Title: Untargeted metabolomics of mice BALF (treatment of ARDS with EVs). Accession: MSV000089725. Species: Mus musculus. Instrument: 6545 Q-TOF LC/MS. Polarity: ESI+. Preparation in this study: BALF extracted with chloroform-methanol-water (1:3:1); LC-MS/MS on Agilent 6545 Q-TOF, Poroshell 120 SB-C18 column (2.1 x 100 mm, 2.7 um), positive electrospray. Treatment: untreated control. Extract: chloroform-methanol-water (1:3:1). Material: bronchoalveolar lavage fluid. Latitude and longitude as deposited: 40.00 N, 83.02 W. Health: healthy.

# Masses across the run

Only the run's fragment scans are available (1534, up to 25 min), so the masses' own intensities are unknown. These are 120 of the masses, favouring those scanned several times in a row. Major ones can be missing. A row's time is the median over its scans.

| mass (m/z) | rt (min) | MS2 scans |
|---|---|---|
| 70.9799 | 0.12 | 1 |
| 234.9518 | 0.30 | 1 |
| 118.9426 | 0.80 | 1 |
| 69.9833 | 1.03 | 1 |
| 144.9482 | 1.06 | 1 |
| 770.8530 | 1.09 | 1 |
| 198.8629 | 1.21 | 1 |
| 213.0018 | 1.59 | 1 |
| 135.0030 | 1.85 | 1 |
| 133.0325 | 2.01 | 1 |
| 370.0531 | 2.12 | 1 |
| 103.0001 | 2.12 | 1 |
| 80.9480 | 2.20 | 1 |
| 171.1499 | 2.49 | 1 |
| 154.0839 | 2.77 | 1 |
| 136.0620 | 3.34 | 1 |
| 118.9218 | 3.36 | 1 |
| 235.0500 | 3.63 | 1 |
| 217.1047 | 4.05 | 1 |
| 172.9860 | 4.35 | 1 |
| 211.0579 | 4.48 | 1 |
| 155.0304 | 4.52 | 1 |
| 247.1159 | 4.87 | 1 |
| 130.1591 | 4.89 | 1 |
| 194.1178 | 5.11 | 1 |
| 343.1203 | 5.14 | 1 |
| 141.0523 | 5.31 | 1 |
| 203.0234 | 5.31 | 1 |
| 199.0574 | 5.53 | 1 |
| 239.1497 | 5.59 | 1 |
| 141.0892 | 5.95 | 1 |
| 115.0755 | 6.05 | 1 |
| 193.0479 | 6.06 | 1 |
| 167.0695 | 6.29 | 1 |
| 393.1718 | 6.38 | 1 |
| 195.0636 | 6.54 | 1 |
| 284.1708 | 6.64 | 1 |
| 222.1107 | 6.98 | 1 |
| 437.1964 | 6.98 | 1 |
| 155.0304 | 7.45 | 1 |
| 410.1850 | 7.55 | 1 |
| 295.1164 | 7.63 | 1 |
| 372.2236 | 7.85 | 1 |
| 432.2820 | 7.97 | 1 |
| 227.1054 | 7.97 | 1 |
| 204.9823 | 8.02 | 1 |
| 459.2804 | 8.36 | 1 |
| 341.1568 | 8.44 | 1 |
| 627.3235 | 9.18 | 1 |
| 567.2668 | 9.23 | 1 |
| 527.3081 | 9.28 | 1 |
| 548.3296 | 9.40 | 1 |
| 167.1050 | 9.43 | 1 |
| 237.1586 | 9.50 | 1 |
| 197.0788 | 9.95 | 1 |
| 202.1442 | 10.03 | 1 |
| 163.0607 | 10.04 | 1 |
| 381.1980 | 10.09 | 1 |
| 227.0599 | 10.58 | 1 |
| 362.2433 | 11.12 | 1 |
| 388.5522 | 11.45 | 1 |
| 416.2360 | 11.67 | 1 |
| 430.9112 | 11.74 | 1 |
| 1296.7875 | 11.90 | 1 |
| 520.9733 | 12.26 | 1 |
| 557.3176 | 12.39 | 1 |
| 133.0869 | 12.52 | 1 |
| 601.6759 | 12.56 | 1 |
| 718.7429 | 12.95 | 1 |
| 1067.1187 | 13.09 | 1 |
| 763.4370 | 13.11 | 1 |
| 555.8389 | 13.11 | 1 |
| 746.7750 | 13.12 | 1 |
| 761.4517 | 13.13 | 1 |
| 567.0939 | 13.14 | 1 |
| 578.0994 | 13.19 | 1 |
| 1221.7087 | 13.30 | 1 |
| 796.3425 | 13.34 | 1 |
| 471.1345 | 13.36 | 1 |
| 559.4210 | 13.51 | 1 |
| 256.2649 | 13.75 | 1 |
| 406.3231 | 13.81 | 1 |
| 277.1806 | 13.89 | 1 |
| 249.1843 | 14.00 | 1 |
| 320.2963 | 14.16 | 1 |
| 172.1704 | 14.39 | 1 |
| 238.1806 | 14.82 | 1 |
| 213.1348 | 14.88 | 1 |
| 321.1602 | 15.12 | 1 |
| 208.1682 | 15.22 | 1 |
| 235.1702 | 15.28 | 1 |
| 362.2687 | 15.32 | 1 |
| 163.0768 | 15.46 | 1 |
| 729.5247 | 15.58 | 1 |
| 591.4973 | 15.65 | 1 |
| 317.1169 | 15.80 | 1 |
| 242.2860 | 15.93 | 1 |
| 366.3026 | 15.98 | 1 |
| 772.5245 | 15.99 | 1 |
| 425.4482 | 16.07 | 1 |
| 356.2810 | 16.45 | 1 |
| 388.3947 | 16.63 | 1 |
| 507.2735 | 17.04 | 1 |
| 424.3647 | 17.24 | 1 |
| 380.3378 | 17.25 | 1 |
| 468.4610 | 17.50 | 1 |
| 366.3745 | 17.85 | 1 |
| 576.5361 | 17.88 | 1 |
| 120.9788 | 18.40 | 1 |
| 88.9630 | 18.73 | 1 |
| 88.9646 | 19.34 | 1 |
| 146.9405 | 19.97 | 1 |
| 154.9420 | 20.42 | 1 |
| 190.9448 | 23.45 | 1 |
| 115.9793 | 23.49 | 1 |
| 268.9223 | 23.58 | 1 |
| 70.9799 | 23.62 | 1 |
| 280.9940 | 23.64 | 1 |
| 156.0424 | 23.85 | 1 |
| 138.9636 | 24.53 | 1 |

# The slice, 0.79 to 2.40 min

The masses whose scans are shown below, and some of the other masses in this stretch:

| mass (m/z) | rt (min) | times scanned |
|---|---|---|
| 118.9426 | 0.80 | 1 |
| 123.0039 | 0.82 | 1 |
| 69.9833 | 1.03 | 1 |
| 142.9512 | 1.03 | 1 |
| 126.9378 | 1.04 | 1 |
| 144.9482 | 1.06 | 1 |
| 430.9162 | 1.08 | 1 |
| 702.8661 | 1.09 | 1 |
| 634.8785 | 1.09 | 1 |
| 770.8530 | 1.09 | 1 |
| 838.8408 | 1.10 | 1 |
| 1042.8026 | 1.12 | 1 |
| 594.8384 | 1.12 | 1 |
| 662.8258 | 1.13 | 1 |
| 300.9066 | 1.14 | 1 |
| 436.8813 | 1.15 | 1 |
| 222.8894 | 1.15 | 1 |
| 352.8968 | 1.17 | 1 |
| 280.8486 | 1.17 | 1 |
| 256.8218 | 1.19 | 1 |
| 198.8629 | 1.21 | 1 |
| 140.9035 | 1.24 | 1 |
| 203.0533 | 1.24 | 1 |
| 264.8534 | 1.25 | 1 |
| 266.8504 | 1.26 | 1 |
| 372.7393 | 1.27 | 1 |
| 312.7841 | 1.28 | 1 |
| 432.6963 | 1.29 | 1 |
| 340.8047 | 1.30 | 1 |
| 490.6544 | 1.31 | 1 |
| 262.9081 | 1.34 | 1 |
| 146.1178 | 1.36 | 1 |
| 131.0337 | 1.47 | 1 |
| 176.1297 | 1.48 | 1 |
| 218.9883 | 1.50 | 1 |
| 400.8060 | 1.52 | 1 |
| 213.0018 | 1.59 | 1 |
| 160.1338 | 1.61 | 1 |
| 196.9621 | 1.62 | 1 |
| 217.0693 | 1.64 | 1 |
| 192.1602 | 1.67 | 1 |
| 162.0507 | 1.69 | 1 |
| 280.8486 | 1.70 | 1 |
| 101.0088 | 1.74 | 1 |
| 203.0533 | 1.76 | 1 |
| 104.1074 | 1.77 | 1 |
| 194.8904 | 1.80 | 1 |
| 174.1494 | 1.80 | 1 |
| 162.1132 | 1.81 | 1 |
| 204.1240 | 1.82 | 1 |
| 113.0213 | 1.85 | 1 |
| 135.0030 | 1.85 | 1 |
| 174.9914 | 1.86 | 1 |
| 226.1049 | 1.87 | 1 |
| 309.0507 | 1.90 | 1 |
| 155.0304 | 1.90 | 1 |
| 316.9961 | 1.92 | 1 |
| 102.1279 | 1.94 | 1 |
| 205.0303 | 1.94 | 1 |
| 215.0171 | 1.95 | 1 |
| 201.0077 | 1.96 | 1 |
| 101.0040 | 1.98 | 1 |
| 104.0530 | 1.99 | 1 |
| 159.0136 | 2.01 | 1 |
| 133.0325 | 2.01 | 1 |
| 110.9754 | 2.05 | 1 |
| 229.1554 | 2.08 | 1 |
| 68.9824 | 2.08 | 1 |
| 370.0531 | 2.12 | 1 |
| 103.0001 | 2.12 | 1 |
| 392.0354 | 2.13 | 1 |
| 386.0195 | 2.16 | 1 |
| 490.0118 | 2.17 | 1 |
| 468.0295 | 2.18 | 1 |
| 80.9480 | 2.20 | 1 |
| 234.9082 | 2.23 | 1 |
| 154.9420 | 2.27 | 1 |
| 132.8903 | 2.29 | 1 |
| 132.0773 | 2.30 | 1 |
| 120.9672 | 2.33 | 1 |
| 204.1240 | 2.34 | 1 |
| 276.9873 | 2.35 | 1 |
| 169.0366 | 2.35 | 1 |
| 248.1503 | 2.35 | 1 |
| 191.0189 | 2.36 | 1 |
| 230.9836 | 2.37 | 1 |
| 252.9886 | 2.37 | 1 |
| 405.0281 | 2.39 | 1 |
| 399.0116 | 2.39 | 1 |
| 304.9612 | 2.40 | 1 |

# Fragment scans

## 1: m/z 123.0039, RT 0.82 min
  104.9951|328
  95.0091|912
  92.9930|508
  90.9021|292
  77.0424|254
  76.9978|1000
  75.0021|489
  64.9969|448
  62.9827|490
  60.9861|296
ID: Mass differences fit CO to 95.0091, CH2O to 92.9930, CH2O2 to 76.9978, C2H4O2 to 62.9827.

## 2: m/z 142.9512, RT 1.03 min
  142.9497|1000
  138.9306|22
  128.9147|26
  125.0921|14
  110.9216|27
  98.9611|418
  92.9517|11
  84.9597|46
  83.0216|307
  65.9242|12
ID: Likely inorganic or metal-containing ion. Confidence 0.65.

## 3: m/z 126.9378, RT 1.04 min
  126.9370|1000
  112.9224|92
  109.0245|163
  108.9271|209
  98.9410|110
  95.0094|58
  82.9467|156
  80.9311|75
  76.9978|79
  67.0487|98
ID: Mass differences fit H2O to 108.9271, CO2 to 82.9467, CH2O2 to 80.9311.

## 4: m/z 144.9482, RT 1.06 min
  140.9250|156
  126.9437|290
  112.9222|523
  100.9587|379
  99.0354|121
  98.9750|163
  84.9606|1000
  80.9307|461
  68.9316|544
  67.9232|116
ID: Likely inorganic or metal-containing ion. Confidence 0.65.

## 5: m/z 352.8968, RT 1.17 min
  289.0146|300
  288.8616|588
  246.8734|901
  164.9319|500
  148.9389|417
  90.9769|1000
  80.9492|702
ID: Likely inorganic or metal-containing ion. Confidence 0.65.

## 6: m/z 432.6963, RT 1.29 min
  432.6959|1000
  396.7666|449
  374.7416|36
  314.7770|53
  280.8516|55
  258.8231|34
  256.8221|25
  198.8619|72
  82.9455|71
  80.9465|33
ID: Likely inorganic or metal-containing ion. Confidence 0.80.

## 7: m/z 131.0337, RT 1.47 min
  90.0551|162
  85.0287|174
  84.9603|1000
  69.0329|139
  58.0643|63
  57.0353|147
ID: Mass differences fit CH2O2 to 85.0287.

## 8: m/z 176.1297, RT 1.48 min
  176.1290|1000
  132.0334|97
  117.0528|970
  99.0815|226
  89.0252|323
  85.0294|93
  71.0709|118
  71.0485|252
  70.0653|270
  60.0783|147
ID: The ion is C8H18NO3+. This scan alone may not settle the call.

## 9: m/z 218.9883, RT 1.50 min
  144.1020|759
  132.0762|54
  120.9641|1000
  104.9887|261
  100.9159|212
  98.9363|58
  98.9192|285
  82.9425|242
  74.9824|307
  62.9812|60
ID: Likely inorganic or metal-containing ion. Confidence 0.65.

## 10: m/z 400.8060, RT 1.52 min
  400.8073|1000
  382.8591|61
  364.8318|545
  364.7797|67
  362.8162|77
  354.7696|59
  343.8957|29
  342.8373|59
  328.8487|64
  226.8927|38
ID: Likely inorganic or metal-containing ion. Confidence 0.65.

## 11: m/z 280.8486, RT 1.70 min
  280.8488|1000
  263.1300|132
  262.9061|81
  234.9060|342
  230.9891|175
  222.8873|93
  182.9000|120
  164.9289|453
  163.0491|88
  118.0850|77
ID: Likely inorganic or metal-containing ion. Confidence 0.80.

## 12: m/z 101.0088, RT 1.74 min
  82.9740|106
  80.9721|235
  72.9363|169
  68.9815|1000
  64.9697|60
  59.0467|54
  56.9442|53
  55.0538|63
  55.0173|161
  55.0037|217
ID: Likely inorganic or metal-containing ion. Confidence 0.80.

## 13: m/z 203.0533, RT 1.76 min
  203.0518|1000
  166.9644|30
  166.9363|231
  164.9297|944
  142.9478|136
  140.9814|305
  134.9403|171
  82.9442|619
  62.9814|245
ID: Likely inorganic or metal-containing ion. Confidence 0.80.

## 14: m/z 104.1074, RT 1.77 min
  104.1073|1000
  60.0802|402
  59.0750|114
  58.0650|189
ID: Best structure, with high confidence: Choline, C[N+](C)(C)CCO (C5H14NO, [M]+). Confidence 0.93.
Candidates for C5H14NO [M]+, with the chance of each: Choline, C[N+](C)(C)CCO 0.93; something else 0.07
Annotated peaks: m/z 104.1073 C5H14NO+ (precursor); m/z 60.0802 C3H10N+ protonated trimethylamine; m/z 58.0650 C3H8N+ dimethyliminium

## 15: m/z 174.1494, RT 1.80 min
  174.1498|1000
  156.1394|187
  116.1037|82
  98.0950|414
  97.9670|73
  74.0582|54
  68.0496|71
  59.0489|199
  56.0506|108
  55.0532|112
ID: The ion is C9H20NO2+. This scan alone may not settle the call.

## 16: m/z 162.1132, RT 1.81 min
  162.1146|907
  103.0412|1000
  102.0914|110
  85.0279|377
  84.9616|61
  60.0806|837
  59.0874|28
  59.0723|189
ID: Mass differences fit C2H4O2 to 102.0914.

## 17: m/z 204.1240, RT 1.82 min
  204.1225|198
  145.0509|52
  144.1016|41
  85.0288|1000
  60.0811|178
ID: The ion is C9H18NO4+. Confidence 1.00. Class: Carboxylic acids and derivatives.
Annotated peaks: m/z 204.1225 C9H18NO4+ (precursor); m/z 144.1016 C7H14NO2+ (loss of C2H4O2); m/z 85.0288 C4H5O2+; m/z 60.0811 C3H10N+

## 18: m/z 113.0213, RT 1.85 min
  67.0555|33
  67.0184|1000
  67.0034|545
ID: Ion formula probably C3H6NaO3+.

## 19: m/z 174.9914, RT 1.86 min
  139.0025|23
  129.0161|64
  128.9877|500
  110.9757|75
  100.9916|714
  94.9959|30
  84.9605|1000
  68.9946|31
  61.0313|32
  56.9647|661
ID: Probably not a sample metabolite as such: calcium adduct ion, CaC4H7O5+. Confidence 0.93.

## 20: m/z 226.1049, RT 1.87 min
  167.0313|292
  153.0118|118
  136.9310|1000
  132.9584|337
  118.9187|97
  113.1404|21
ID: Ion formula probably C9H17NNaO4+. This ion alone may not settle the call. Some main peaks are unassigned, so the spectrum may be mixed.

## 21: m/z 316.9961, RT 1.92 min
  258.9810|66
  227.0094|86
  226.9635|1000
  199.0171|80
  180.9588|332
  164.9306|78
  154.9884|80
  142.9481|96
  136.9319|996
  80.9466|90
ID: Likely inorganic or metal-containing ion. Confidence 0.80.

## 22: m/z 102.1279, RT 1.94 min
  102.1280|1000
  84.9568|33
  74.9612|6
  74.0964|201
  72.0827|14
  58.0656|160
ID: Likely Triethylamine, CCN(CC)CC (C6H15N, [M+H]+). Confidence 0.76. Class: Organonitrogen compounds.
Candidates for C6H15N [M+H]+, with the chance of each: Triethylamine, CCN(CC)CC 0.76; something else 0.24
Annotated peaks: m/z 102.1280 C6H16N+ (precursor); m/z 74.0964 C4H12N+ (loss of C2H4); m/z 58.0656 C3H8N+ (loss of C3H8)

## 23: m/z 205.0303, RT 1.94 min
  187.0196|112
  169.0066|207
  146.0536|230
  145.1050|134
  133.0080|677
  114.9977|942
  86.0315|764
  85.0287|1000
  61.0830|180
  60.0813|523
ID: Mass differences fit H2O to 187.0196.

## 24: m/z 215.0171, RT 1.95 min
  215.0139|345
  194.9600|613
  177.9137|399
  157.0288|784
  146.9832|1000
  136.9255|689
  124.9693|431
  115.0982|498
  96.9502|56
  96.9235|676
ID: Likely inorganic or metal-containing ion. Confidence 0.65.

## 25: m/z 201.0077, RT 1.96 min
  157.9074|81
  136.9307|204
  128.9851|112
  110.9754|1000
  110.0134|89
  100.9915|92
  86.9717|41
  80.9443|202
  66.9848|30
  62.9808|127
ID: Likely inorganic or metal-containing ion. Confidence 0.80.

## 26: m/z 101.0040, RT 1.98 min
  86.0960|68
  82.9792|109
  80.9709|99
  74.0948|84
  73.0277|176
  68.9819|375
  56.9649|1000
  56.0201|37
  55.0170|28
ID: Likely inorganic or metal-containing ion. Confidence 0.80.

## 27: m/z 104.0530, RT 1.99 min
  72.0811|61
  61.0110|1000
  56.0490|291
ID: Ion C4H10NS+, likely [M+H]+ of C4H9NS; structure open. Confidence 0.94.
Candidates for C4H9NS [M+H]+, with the chance of each: 1-methylsulfanylpropan-2-imine, CSCC(C)=N 0.12; 2-methyl-1,3-thiazolidine, CC1NCCS1 0.07; N-cyclopropyl-N-methylthiohydroxylamine, CN(S)C1CC1 0.06; 1-(methylsulfanylmethyl)aziridine, CSCN1CC1 0.04; something else 0.71
Annotated peaks: m/z 72.0811 C4H10N+ (loss of S); m/z 61.0110 C2H5S+ (loss of C2H5N); m/z 56.0490 C3H6N+ (loss of CH4S)

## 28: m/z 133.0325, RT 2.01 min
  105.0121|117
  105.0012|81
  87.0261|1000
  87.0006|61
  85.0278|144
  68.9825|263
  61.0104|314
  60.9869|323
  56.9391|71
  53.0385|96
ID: The ion is C5H9O2S+. Confidence 0.99.
Candidates, with the chance of each: 2-hydroxy-4-(methylthio)butanoate, CSCCC(O)C(=O)O as [M+H-H2O]+ 0.26; 4-methylsulfanylbut-3-enoic acid, CSC=CCC(=O)O as [M+H]+ 0.06; something else 0.68
Annotated peaks: m/z 105.0012 C3H5O2S+ (loss of C2H4); m/z 87.0261 C4H7S+ (loss of CH2O2); m/z 85.0278 C4H5O2+ (loss of CH4S); m/z 61.0104 C2H5S+ (loss of C3H4O2); m/z 53.0385 C4H5+ (loss of CH4O2S)

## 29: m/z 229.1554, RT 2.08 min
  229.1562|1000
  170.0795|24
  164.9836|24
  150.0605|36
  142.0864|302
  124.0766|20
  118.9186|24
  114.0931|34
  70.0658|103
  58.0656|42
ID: The ion is C11H21N2O3+. This scan alone may not settle the call. Confidence 0.98.
Annotated peaks: m/z 229.1562 C11H21N2O3+ (precursor); m/z 142.0864 C7H12NO2+ (loss of C4H9NO); m/z 124.0766 C7H10NO+; m/z 70.0658 C4H8N+; m/z 58.0656 C3H8N+

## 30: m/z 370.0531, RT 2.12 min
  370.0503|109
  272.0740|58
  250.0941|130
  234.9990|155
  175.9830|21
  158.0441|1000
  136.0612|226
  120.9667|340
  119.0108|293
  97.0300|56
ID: Neutral formula C10H14N5O7P ([M+Na]+); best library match adenosine 5'-monophosphate, SMILES c12ncn(C3OC(COP(=O)(O)O)C(O)C3O)c1ncnc2N. Class: Nucleosides, nucleotides, and analogues / Purine nucleotides.
Annotated peaks: m/z 370.0503 C10H14N5NaO7P+ (precursor); m/z 158.0441 C5H5N5Na+; m/z 119.0108 C5H4NaO2+

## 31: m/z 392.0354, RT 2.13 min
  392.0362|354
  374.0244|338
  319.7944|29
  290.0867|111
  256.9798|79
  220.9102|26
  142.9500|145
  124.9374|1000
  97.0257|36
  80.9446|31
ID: Comes out with scan 30, and the two masses fit one molecule, C10H14N5O7P, as [M+Na]+ there and [M+2Na-H]+ here. Without that clue: Mass differences fit H2O to 374.0244.

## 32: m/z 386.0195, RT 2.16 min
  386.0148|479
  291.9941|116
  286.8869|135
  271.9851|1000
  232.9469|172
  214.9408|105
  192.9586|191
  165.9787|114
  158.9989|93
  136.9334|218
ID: Likely inorganic or metal-containing ion. Confidence 0.65.

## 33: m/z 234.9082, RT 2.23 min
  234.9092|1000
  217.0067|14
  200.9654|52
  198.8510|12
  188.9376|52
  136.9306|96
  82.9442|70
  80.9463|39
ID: Likely inorganic or metal-containing ion. Confidence 0.65.

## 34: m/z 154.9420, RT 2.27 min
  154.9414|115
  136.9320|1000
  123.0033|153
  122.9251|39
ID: Likely inorganic or metal-containing ion. This scan alone may not settle the call. Confidence 0.54.

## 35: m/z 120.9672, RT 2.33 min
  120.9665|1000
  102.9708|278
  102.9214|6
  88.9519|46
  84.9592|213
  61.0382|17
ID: Likely inorganic or metal-containing ion. Confidence 0.80.

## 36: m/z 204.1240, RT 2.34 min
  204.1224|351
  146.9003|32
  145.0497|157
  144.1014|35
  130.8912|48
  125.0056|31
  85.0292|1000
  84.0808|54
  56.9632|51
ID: The ion is C9H18NO4+. Confidence 1.00.
Annotated peaks: m/z 204.1224 C9H18NO4+ (precursor); m/z 145.0497 C6H9O4+ (loss of C3H9N); m/z 85.0292 C4H5O2+; m/z 84.0808 C5H10N+

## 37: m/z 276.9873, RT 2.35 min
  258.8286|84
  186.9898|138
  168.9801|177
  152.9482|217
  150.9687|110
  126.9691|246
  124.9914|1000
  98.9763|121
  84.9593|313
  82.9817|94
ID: Likely inorganic or metal-containing ion. Confidence 0.80.

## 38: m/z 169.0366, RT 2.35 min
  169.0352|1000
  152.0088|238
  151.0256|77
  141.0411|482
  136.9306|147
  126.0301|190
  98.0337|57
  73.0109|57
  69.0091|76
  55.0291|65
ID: [M+H]+ of C5H4N4O3. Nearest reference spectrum Uric acid, O=c1[nH]c(=O)c2[nH]c(=O)[nH]c2[nH]1; the fit is partial, so an isomer is as likely.
Annotated peaks: m/z 169.0352 C5H5N4O3+ (precursor); m/z 151.0256 C5H3N4O2+ (loss of H2O); m/z 141.0411 C4H5N4O2+ (loss of CO); m/z 126.0301 C4H4N3O2+ (loss of HNCO); m/z 69.0091 C2HN2O+; m/z 55.0291 C2H3N2+

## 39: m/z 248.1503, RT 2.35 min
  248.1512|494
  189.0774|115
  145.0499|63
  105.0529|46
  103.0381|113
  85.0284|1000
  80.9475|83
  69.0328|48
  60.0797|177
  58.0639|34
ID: CAR 4:0;O, C11H21NO5, [M+H]+; acylcarnitine by its class-specific fragments.
Annotated peaks: m/z 248.1512 C11H22NO5+ (precursor); m/z 145.0499 C6H9O4+; m/z 85.0284 C4H5O2+; m/z 69.0328 C4H5O+

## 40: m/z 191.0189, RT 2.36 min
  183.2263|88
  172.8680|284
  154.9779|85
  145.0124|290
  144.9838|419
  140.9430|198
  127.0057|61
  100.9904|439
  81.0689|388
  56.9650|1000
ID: Comes out with scan 38, and the two masses fit one molecule, C5H4N4O3, as [M+H]+ there and [M+Na]+ here. Going by this scan only: Ion formula probably C6H7O7+. This scan alone may not settle the call. Some main peaks are unassigned, so the spectrum may be mixed.

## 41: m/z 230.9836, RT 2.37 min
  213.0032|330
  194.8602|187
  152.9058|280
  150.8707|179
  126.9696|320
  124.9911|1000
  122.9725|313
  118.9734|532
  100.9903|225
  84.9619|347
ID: Likely inorganic or metal-containing ion. Confidence 0.65.

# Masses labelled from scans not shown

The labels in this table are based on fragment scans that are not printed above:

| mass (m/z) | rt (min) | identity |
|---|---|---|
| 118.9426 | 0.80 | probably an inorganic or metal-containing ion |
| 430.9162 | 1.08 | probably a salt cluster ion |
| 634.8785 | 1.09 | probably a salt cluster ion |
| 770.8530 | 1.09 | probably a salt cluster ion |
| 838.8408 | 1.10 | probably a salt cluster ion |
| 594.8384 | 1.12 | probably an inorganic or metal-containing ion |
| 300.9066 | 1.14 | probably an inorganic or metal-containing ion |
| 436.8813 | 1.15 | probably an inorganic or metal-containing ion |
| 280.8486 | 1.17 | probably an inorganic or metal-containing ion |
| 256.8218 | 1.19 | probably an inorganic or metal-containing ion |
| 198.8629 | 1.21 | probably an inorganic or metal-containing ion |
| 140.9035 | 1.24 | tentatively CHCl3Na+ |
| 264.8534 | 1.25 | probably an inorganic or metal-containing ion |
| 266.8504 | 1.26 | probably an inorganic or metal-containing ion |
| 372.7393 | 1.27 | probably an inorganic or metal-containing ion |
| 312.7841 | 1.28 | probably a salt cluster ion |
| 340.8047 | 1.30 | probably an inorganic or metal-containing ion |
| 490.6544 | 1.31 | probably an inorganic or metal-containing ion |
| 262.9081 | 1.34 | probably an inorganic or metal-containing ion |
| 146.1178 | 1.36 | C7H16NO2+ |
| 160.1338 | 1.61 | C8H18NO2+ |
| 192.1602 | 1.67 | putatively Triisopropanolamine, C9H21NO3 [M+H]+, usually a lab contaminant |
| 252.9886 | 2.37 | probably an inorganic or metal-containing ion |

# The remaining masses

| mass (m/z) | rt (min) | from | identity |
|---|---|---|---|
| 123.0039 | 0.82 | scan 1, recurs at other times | unlabelled (perhaps background, or a peak's tail) |
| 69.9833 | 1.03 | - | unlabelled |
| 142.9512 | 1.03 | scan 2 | probably an inorganic or metal-containing ion |
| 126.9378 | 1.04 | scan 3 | unlabelled |
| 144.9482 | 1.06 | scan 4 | probably an inorganic or metal-containing ion |
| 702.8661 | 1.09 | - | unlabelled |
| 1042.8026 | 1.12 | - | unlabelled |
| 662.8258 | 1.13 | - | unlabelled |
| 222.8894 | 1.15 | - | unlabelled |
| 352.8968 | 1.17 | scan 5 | probably an inorganic or metal-containing ion |
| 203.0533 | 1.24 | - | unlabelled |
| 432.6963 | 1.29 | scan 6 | probably an inorganic or metal-containing ion |
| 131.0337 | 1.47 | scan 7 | unlabelled |
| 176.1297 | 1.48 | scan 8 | probably C8H18NO3+ |
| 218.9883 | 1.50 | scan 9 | probably an inorganic or metal-containing ion |
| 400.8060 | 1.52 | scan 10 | probably an inorganic or metal-containing ion |
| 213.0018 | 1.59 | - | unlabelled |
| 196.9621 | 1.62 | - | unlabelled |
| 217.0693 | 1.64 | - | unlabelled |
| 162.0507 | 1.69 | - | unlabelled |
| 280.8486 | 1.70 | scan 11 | probably an inorganic or metal-containing ion |
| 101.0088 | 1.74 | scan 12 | probably an inorganic or metal-containing ion |
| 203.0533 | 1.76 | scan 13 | probably an inorganic or metal-containing ion |
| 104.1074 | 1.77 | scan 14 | Choline, C5H14NO [M]+ |
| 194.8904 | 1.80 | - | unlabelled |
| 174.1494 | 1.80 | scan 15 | probably C9H20NO2+ |
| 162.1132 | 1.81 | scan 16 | unlabelled |
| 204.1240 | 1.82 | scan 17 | C9H18NO4+ |
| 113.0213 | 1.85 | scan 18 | tentatively C3H6NaO3+ |
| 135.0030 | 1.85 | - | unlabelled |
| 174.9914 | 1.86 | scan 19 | probably a calcium adduct ion |
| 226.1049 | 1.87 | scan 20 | tentatively C9H17NNaO4+ (the spectrum may be mixed) |
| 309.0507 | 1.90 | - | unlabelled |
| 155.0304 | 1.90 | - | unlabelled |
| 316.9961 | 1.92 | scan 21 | probably an inorganic or metal-containing ion |
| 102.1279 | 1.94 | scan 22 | likely Triethylamine, C6H15N [M+H]+, usually a lab contaminant |
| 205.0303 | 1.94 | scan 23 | unlabelled |
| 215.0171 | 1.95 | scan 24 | probably an inorganic or metal-containing ion |
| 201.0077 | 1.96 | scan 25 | probably an inorganic or metal-containing ion |
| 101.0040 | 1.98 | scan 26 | probably an inorganic or metal-containing ion |
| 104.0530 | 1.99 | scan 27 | probably C4H9NS [M+H]+ |
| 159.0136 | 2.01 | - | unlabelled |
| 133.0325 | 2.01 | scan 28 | C5H9O2S+ |
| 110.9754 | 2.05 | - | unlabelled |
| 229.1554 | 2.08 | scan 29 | probably C11H21N2O3+ |
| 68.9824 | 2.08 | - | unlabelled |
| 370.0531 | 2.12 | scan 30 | putatively adenosine 5'-monophosphate, C10H14N5O7P [M+Na]+ |
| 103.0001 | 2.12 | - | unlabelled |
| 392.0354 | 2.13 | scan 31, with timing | probably [M+2Na-H]+ of the molecule that gives 370.0531 (putatively adenosine 5'-monophosphate) |
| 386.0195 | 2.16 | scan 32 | probably an inorganic or metal-containing ion |
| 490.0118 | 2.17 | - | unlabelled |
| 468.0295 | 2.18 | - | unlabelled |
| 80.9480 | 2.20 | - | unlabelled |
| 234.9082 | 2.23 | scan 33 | probably an inorganic or metal-containing ion |
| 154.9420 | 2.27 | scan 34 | probably an inorganic or metal-containing ion |
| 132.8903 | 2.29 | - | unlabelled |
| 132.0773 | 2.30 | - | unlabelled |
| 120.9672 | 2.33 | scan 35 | probably an inorganic or metal-containing ion |
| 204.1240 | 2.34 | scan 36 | C9H18NO4+ |
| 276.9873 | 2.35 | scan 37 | probably an inorganic or metal-containing ion |
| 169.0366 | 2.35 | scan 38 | tentatively Uric acid or an isomer, C5H4N4O3 [M+H]+ |
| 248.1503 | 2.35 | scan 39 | CAR 4:0;O, C11H21NO5 [M+H]+ |
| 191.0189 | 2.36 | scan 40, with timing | tentatively C6H7O7+ (the spectrum may be mixed), though it may just be [M+Na]+ of the molecule that gives 169.0366 (tentatively Uric acid or an isomer) |
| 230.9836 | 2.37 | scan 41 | probably an inorganic or metal-containing ion |
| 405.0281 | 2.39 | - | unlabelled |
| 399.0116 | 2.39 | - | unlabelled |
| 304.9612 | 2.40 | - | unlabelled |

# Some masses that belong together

- At 2.12 min, 2 masses probably come from one molecule, putatively adenosine 5'-monophosphate (C10H14N5O7P): 370.0531 [M+Na]+ and 392.0354 [M+2Na-H]+.